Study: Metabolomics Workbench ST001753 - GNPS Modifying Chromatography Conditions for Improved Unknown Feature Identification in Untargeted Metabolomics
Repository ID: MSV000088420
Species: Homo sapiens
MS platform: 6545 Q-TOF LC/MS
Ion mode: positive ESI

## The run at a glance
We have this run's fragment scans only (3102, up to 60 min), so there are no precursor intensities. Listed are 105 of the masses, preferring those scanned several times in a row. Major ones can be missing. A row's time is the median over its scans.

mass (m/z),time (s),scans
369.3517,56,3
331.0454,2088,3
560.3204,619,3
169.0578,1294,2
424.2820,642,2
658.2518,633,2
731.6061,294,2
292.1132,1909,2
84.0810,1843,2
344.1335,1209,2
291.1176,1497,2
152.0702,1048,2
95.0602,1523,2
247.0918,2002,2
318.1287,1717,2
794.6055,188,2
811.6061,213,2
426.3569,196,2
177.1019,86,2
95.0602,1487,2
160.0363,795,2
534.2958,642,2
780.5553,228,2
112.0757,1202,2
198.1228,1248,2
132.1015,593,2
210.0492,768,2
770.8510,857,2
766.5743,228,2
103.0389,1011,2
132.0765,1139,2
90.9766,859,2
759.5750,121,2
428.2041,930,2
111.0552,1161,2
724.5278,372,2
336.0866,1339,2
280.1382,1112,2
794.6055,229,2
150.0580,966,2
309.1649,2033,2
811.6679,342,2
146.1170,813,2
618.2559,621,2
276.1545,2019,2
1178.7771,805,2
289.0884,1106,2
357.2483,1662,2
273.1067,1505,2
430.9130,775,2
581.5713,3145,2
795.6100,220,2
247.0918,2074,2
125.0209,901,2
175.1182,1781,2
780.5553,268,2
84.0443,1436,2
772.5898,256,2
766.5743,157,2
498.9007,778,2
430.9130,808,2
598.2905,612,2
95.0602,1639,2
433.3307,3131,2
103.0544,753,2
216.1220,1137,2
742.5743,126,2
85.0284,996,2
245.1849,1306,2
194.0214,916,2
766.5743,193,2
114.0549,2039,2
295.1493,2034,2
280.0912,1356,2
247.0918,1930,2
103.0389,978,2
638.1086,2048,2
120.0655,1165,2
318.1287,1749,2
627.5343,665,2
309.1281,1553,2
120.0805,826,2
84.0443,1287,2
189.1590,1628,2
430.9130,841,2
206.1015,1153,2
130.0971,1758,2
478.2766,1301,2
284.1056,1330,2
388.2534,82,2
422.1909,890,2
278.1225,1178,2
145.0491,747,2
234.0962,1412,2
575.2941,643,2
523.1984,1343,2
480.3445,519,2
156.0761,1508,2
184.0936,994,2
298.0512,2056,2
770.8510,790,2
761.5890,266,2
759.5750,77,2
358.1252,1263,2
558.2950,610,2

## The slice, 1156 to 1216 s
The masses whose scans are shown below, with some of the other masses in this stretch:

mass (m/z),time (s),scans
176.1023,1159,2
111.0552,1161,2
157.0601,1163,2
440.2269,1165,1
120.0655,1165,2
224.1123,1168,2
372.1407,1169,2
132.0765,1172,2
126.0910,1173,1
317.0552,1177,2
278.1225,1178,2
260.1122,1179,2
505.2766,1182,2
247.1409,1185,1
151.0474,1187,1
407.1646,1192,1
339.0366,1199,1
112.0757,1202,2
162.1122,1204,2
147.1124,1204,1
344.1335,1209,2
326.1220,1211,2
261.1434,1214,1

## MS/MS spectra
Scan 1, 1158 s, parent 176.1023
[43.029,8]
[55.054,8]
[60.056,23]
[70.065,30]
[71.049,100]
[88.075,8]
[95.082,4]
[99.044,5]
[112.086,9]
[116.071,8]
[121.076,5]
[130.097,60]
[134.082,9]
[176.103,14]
[M+H]+ of C6H13N3O3; best candidate, uncertain: 5-Guanidino-2-hydroxypentanoic acid, N=C(N)NCCCC(O)C(=O)O.
Annotated peaks: 55.054 = C4H7+; 70.065 = C4H8N+; 71.049 = C4H7O+; 88.075 = C4H10NO+ loss of C2H4N2O2; 99.044 = C5H7O2+ loss of CH7N3O; 112.086 = C5H10N3+ loss of CH2O2 + H2O; 116.071 = C5H10NO2+ loss of CH4N2O; 130.097 = C5H12N3O+ loss of CH2O2; 134.082 = C5H12NO3+ loss of CH2N2; 176.103 = C6H14N3O3+ (precursor)
Chance of each structure for C6H13N3O3 [M+H]+: 5-Guanidino-2-hydroxypentanoic acid, N=C(N)NCCCC(O)C(=O)O, p=0.61; something else, p=0.39

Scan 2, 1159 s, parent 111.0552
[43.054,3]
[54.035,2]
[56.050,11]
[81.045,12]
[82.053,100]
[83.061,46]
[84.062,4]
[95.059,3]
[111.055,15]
Composition C5H7N2O+; not identified further. Likely class: Azoles. Possibly formed in the source.
Annotated peaks: 56.050 = C3H6N+ loss of C2HNO; 81.045 = C4H5N2+ loss of CH2O; 83.061 = C4H7N2+ loss of CO; 111.055 = C5H7N2O+ (precursor)

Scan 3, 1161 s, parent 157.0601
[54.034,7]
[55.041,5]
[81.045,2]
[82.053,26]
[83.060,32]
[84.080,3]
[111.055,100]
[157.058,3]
[M+H]+ of C6H8N2O3, probably O=C(O)C(O)Cc1c[nH]cn1. Likely class: Azoles.
Annotated peaks: 54.034 = C3H4N+; 83.060 = C4H7N2+ (piece *Cc1c[nH]cn1); 111.055 = C5H7N2O+ loss of CH2O2
Chance of each structure for C6H8N2O3 [M+H]+: O=C(O)C(O)Cc1c[nH]cn1, p=0.81; something else, p=0.19

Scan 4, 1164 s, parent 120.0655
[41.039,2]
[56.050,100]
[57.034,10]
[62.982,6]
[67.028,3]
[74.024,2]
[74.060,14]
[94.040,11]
Ion C4H10NO3+, likely [M+H]+ of C4H9NO3; structure open. Likely class: Carboxylic acids and derivatives.
Annotated peaks: 56.050 = C3H6N+ loss of CH2O2 + H2O; 57.034 = C3H5O+ loss of CH5NO2; 74.060 = C3H8NO+ loss of CH2O2
Chance of each structure for C4H9NO3 [M+H]+: threonine, CC(O)C(N)C(=O)O, p=0.37; 3-amino-3-hydroxy-2-methylpropanoic acid, CC(C(=O)O)C(N)O, p=0.06; 2-hydroxy-4-aminobutanoate, NCCC(O)C(=O)O, p=0.04; Homoserine, NC(CCO)C(=O)O, p=0.04; something else, p=0.49

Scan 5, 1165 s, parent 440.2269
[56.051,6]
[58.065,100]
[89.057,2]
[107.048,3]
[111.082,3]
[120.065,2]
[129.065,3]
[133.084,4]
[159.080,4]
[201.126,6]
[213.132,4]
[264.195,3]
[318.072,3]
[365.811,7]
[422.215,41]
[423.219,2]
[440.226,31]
[M+H]+ of C22H33NO8; a weak lead is CN(C)CC(c1ccc(OC2OC(C(=O)O)C(O)C(O)C2O)cc1)C1(O)CCCCC1 or something close to it. Likely class: Organooxygen compounds.
Annotated peaks: 56.051 = C3H6N+; 58.065 = C3H8N+; 201.126 = C14H17O+; 422.215 = C22H32NO7+ loss of H2O; 440.226 = C22H34NO8+ (precursor)
Chance of each structure for C22H33NO8 [M+H]+: CN(C)CC(c1ccc(OC2OC(C(=O)O)C(O)C(O)C2O)cc1)C1(O)CCCCC1, p=0.39; something else, p=0.61

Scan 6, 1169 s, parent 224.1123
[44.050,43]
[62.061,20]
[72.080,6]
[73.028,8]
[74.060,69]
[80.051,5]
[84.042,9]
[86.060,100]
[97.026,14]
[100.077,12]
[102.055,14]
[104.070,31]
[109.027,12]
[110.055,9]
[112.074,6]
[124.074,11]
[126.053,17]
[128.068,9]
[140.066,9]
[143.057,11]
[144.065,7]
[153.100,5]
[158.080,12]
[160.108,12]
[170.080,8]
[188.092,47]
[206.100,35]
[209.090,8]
Ion C8H18NO6+, likely [M+H]+ of C8H17NO6; structure open.
Annotated peaks: 44.050 = C2H6N+; 62.061 = C2H8NO+; 72.080 = C4H10N+; 73.028 = C3H5O2+; 74.060 = C3H8NO+; 86.060 = C4H8NO+; 100.077 = C5H10NO+; 102.055 = C4H8NO2+; 104.070 = C4H10NO2+; 109.027 = C6H5O2+; 124.074 = C7H10NO+; 144.065 = C6H10NO3+; 158.080 = C7H12NO3+; 170.080 = C8H12NO3+ loss of 3 H2O; 188.092 = C8H14NO4+ loss of 2 H2O

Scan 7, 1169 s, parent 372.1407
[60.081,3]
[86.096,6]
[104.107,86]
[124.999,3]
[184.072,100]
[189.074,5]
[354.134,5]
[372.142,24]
Ion C13H27NO9P+, likely [M+H]+ of C13H26NO9P; structure open. Likely class: Glycerophospholipids.
Annotated peaks: 86.096 = C5H12N+; 104.107 = C5H14NO+; 184.072 = C5H15NO4P+; 354.134 = C13H25NO8P+ loss of H2O; 372.142 = C13H27NO9P+ (precursor)

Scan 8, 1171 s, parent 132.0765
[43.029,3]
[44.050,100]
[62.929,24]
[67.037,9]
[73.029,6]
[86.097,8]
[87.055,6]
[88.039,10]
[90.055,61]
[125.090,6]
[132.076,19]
Formula C4H9N3O2, ion [M+H]+. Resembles Creatine (O=C(O)CN(C)C(=N)N) but not peak for peak; possibly an isomer. Belongs to Carboxylic acids and derivatives.
Annotated peaks: 44.050 = C2H6N+ loss of C2H4N2O2; 87.055 = C3H7N2O+ loss of CH3NO; 90.055 = C3H8NO2+ loss of CH2N2; 132.076 = C4H10N3O2+ (precursor)

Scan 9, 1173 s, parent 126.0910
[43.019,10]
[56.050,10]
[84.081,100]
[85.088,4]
Composition C7H12NO+; not identified further.
Annotated peaks: 43.019 = C2H3O+ loss of C5H9N; 56.050 = C3H6N+ loss of C4H6O; 84.081 = C5H10N+ loss of C2H2O

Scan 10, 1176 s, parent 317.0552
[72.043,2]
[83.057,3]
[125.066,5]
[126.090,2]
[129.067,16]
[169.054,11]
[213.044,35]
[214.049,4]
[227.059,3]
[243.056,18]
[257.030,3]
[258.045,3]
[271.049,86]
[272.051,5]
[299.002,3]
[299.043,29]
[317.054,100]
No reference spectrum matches. Candidate ion formulas, none certain: C10H13N4O6S+ 0.50. Precursor loses H2O to 299.043, CH2O2 to 271.049, C2H2O3 to 243.056.

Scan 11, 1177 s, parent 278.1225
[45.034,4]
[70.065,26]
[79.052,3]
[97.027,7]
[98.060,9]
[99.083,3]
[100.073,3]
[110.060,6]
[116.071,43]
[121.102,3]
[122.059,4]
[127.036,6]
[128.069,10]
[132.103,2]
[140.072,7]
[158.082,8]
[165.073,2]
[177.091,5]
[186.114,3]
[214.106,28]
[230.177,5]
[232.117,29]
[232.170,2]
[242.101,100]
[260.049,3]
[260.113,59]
Ion C11H20NO7+, likely [M+H]+ of C11H19NO7; structure open. Likely class: Carboxylic acids and derivatives.
Annotated peaks: 45.034 = C2H5O+; 70.065 = C4H8N+; 98.060 = C5H8NO+; 110.060 = C6H8NO+; 116.071 = C5H10NO2+; 122.059 = C7H8NO+; 128.069 = C6H10NO2+; 140.072 = C7H10NO2+; 158.082 = C7H12NO3+; 214.106 = C10H16NO4+ loss of CH2O2 + H2O; 232.117 = C10H18NO5+ loss of CH2O2; 242.101 = C11H16NO5+ loss of 2 H2O; 260.113 = C11H18NO6+ loss of H2O
Chance of each structure for C11H19NO7 [M+H]+: N-(1-Deoxy-1-fructosyl)proline, O=C(O)C1CCCN1CC1(O)OC(CO)C(O)C1O, p=0.26; O=C(O)C1CCCN1CC1(O)OCC(O)C(O)C1O, p=0.16; O=C(OCC1OC(O)C(O)C(O)C1O)C1CCCN1, p=0.04; O=CC(O)C(O)C(O)C(O)CN1CCCC1C(=O)O (in silico), p=0.04; something else, p=0.50

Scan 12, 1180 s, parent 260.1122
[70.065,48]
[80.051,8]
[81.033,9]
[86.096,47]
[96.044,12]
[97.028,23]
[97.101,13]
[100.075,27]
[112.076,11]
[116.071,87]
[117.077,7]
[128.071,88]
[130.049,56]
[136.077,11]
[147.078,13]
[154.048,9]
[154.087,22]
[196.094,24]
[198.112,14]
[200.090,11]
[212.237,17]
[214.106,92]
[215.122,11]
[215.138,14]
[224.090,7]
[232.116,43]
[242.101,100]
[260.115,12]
Appears at about the same time as scan 11, and together they fit one molecule, C11H19NO7, as [M+H]+ there and [M+H-H2O]+ here. So this ion is probably C11H18NO6+.
Annotated peaks: 70.065 = C4H8N+; 80.051 = C5H6N+; 81.033 = C5H5O+; 86.096 = C5H12N+; 96.044 = C5H6NO+; 97.028 = C5H5O2+; 97.101 = C7H13+; 100.075 = C5H10NO+; 112.076 = C6H10NO+; 116.071 = C5H10NO2+; 128.071 = C6H10NO2+; 130.049 = C5H8NO3+; 154.087 = C8H12NO2+; 198.112 = C10H16NO3+ loss of CH2O3; 200.090 = C9H14NO4+ loss of C2H4O2; 214.106 = C10H16NO4+ loss of CH2O2; 224.090 = C11H14NO4+ loss of 2 H2O; 242.101 = C11H16NO5+ loss of H2O; 260.115 = C11H18NO6+ (precursor)

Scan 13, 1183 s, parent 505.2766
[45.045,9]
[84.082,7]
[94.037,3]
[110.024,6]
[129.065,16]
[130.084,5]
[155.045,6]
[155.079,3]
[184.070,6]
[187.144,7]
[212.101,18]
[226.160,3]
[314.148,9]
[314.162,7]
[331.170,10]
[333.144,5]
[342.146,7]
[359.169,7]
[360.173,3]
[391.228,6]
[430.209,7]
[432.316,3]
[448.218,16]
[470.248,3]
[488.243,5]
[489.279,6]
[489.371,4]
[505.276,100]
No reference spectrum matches. No confident formula. Fragments with one fitting formula: 110.024 C5H4NO2+, 84.082 C5H10N+. Possible markers: 84.082 (lysine or pipecolate immonium).

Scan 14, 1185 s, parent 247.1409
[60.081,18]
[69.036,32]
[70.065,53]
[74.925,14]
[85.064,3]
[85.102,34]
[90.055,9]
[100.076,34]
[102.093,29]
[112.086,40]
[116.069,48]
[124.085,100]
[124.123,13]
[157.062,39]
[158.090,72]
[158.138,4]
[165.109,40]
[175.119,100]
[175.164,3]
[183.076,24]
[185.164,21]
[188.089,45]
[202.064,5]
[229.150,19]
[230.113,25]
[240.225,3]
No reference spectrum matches. No confident formula. Precursor loses NH3 to 230.113. Fragments with one fitting formula: 116.069 C5H10NO2+, 90.055 C3H8NO2+, 85.102 C6H13+, 70.065 C4H8N+, 60.081 C3H10N+. Possible markers: 70.065 (proline immonium).

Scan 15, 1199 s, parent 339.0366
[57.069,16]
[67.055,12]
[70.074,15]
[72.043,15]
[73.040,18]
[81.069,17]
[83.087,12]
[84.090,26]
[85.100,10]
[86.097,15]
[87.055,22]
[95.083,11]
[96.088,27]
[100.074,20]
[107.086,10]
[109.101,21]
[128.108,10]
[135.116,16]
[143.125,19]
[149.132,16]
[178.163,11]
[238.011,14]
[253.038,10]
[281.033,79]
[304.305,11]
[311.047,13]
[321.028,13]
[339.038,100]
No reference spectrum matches. No confident formula. Precursor loses H2O to 321.028, C3H2O3 to 253.038. Fragments with one fitting formula: 128.108 C7H14NO+, 107.086 C8H11+, 87.055 C3H7N2O+, 86.097 C5H12N+, 85.100 C6H13+, 83.087 C6H11+, 73.040 C2H5N2O+, 72.043 C3H6NO+, 67.055 C5H7+, 57.069 C4H9+. Possible markers: 86.097 (leucine or isoleucine immonium).

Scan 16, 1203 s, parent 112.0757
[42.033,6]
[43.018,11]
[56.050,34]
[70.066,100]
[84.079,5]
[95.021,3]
Ion C6H10NO+, likely [M+H]+ of C6H9NO; structure open.
Annotated peaks: 42.033 = C2H4N+ loss of C4H6O; 43.018 = C2H3O+ loss of C4H7N; 56.050 = C3H6N+ loss of C3H4O; 70.066 = C4H8N+ loss of C2H2O
Chance of each structure for C6H9NO [M+H]+: Cc1nc(C)c(C)o1, p=0.10; N-methyl-N-prop-2-ynylacetamide, C#CCN(C)C(C)=O, p=0.05; something else, p=0.85

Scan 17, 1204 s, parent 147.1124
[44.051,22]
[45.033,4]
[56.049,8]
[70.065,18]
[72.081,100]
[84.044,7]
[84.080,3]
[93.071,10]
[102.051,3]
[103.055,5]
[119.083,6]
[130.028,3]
Composition C6H15N2O2+; not identified further. Likely class: Carboxylic acids and derivatives.
Annotated peaks: 44.051 = C2H6N+; 45.033 = C2H5O+; 56.049 = C3H6N+ loss of C3H9NO2; 70.065 = C4H8N+ loss of C2H7NO2; 72.081 = C4H10N+ loss of C2H5NO2; 84.044 = C4H6NO+

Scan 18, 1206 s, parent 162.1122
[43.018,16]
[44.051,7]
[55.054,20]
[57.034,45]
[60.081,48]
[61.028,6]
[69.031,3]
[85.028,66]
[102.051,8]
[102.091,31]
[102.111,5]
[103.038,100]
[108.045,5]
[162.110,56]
[M]+, C7H16NO3, C[N+](C)(C)CC(O)CC(=O)O, Carnitine [level 2] Stereochemistry is not determined. (Organic nitrogen compounds / Organonitrogen compounds).
Annotated peaks: 43.018 = C2H3O+; 44.051 = C2H6N+; 57.034 = C3H5O+; 60.081 = C3H10N+ protonated trimethylamine; 61.028 = C2H5O2+; 85.028 = C4H5O2+ acylcarnitine marker; 102.091 = C5H12NO+ loss of C2H4O2; 103.038 = C4H7O3+ (piece *CC(O)CC(=O)O)

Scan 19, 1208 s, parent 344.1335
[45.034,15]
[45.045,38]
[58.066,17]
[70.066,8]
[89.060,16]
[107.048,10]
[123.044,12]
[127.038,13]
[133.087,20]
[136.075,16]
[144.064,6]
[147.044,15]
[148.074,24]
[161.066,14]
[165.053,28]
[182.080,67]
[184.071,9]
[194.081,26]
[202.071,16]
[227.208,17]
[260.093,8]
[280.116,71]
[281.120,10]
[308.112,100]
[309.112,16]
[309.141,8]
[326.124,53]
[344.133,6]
[M+H]+ of C15H21NO8; a weak lead is N-Fructosyl tyrosine, O=C(O)C(Cc1ccc(O)cc1)NCC1(O)OC(CO)C(O)C1O or something close to it. Likely class: Carboxylic acids and derivatives.
Annotated peaks: 45.034 = C2H5O+; 58.066 = C3H8N+; 70.066 = C4H8N+; 89.060 = C4H9O2+; 107.048 = C7H7O+; 123.044 = C7H7O2+; 127.038 = C6H7O3+; 133.087 = C6H13O3+; 136.075 = C8H10NO+; 144.064 = C6H10NO3+; 147.044 = C9H7O2+; 165.053 = C9H9O3+; 182.080 = C9H12NO3+; 194.081 = C10H12NO3+; 202.071 = C8H12NO5+; 260.093 = C14H14NO4+; 308.112 = C15H18NO6+ loss of 2 H2O; 326.124 = C15H20NO7+ loss of H2O; 344.133 = C15H22NO8+ (precursor)
Chance of each structure for C15H21NO8 [M+H]+: N-Fructosyl tyrosine, O=C(O)C(Cc1ccc(O)cc1)NCC1(O)OC(CO)C(O)C1O, p=0.07; N-(1-deoxy-fructopyranos-1-yl)-tyrosine betaine, O=C(O)C(Cc1ccc(O)cc1)NCC1(O)OCC(O)C(O)C1O, p=0.04; something else, p=0.89

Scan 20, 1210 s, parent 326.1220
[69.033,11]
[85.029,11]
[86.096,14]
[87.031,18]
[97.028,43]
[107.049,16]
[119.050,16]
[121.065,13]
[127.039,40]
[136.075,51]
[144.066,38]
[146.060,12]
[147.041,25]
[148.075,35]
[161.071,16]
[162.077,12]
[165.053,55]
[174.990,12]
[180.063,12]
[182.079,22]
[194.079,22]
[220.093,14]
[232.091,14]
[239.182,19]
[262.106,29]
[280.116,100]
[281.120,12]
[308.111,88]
Comes out with scan 19, and together they fit one molecule, C15H21NO8, as [M+H]+ there and [M+H-H2O]+ here. [M+H-H2O]+ of C15H21NO8; a weak lead is N-Fructosyl tyrosine, O=C(O)C(Cc1ccc(O)cc1)NCC1(O)OC(CO)C(O)C1O or something close to it. Likely class: Carboxylic acids and derivatives.
Annotated peaks: 69.033 = C4H5O+; 85.029 = C4H5O2+; 86.096 = C5H12N+; 97.028 = C5H5O2+; 107.049 = C7H7O+; 119.050 = C8H7O+; 121.065 = C8H9O+; 127.039 = C6H7O3+; 136.075 = C8H10NO+; 144.066 = C6H10NO3+; 146.060 = C9H8NO+; 148.075 = C9H10NO+; 162.077 = C6H12NO4+; 165.053 = C9H9O3+; 182.079 = C9H12NO3+; 262.106 = C14H16NO4+ loss of CH2O2 + H2O; 280.116 = C14H18NO5+ loss of CH2O2; 308.111 = C15H18NO6+ loss of H2O
Chance of each structure for C15H21NO8 [M+H-H2O]+: N-Fructosyl tyrosine, O=C(O)C(Cc1ccc(O)cc1)NCC1(O)OC(CO)C(O)C1O, p=0.12; N-(1-deoxy-fructopyranos-1-yl)-tyrosine betaine, O=C(O)C(Cc1ccc(O)cc1)NCC1(O)OCC(O)C(O)C1O, p=0.12; O=C(O)C(Cc1ccc(O)cc1)NCC(=O)C(O)C(O)C(O)CO, p=0.08; O=C(O)C(Cc1ccc(O)cc1)NC1(CO)OC(CO)C(O)C1O, p=0.07; something else, p=0.61

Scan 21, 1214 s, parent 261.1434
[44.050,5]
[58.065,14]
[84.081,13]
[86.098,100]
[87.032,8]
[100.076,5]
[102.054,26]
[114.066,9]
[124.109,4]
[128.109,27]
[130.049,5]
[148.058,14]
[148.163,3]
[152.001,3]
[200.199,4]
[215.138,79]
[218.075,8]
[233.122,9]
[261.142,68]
Ion C11H21N2O5+, likely [M+H]+ of C11H20N2O5; structure open. Likely class: Carboxylic acids and derivatives.
Annotated peaks: 44.050 = C2H6N+; 58.065 = C3H8N+; 84.081 = C5H10N+; 86.098 = C5H12N+; 100.076 = C5H10NO+; 102.054 = C4H8NO2+; 130.049 = C5H8NO3+; 215.138 = C10H19N2O3+ loss of CH2O2; 261.142 = C11H21N2O5+ (precursor)

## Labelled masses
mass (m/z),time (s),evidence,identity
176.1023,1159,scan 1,"tentatively 5-Guanidino-2-hydroxypentanoic acid, C6H13N3O3 [M+H]+"
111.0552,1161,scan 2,C5H7N2O+
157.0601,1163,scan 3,"likely O=C(O)C(O)Cc1c[nH]cn1, C6H8N2O3 [M+H]+"
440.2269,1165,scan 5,"tentatively CN(C)CC(c1ccc(OC2OC(C(=O)O)C(O)C(O)C2O)cc1)C1(O)CCCCC1 or an isomer, C22H33NO8 [M+H]+"
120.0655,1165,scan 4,probably C4H9NO3 [M+H]+
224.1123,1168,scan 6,probably C8H17NO6 [M+H]+
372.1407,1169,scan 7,probably C13H26NO9P [M+H]+
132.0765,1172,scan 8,"tentatively Creatine or an isomer, C4H9N3O2 [M+H]+"
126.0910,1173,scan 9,C7H12NO+
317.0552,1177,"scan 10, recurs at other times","not assigned (perhaps background, or a peak's tail)"
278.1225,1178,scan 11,probably C11H19NO7 [M+H]+
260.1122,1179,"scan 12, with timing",probably [M+H-H2O]+ of the molecule that gives 278.1225 (C11H19NO7)
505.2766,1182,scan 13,not assigned
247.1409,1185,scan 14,not assigned
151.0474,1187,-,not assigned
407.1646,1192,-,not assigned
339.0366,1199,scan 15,not assigned
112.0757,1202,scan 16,probably C6H9NO [M+H]+
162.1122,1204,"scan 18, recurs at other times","putatively Carnitine, C7H16NO3 [M]+ (perhaps background, or a peak's tail)"
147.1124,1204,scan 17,C6H15N2O2+
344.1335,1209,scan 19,"tentatively N-Fructosyl tyrosine or an isomer, C15H21NO8 [M+H]+"
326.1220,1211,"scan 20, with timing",probably [M+H-H2O]+ of the molecule that gives 344.1335 (tentatively N-Fructosyl tyrosine or an isomer)
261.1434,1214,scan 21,probably C11H20N2O5 [M+H]+

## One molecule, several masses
- At 1178 s, 2 masses probably come from one molecule, C11H19NO7: 278.1225 [M+H]+ and 260.1122 [M+H-H2O]+.
- At 1209 s, 2 masses probably come from one molecule, tentatively N-Fructosyl tyrosine or an isomer (C15H21NO8): 344.1335 [M+H]+ and 326.1220 [M+H-H2O]+.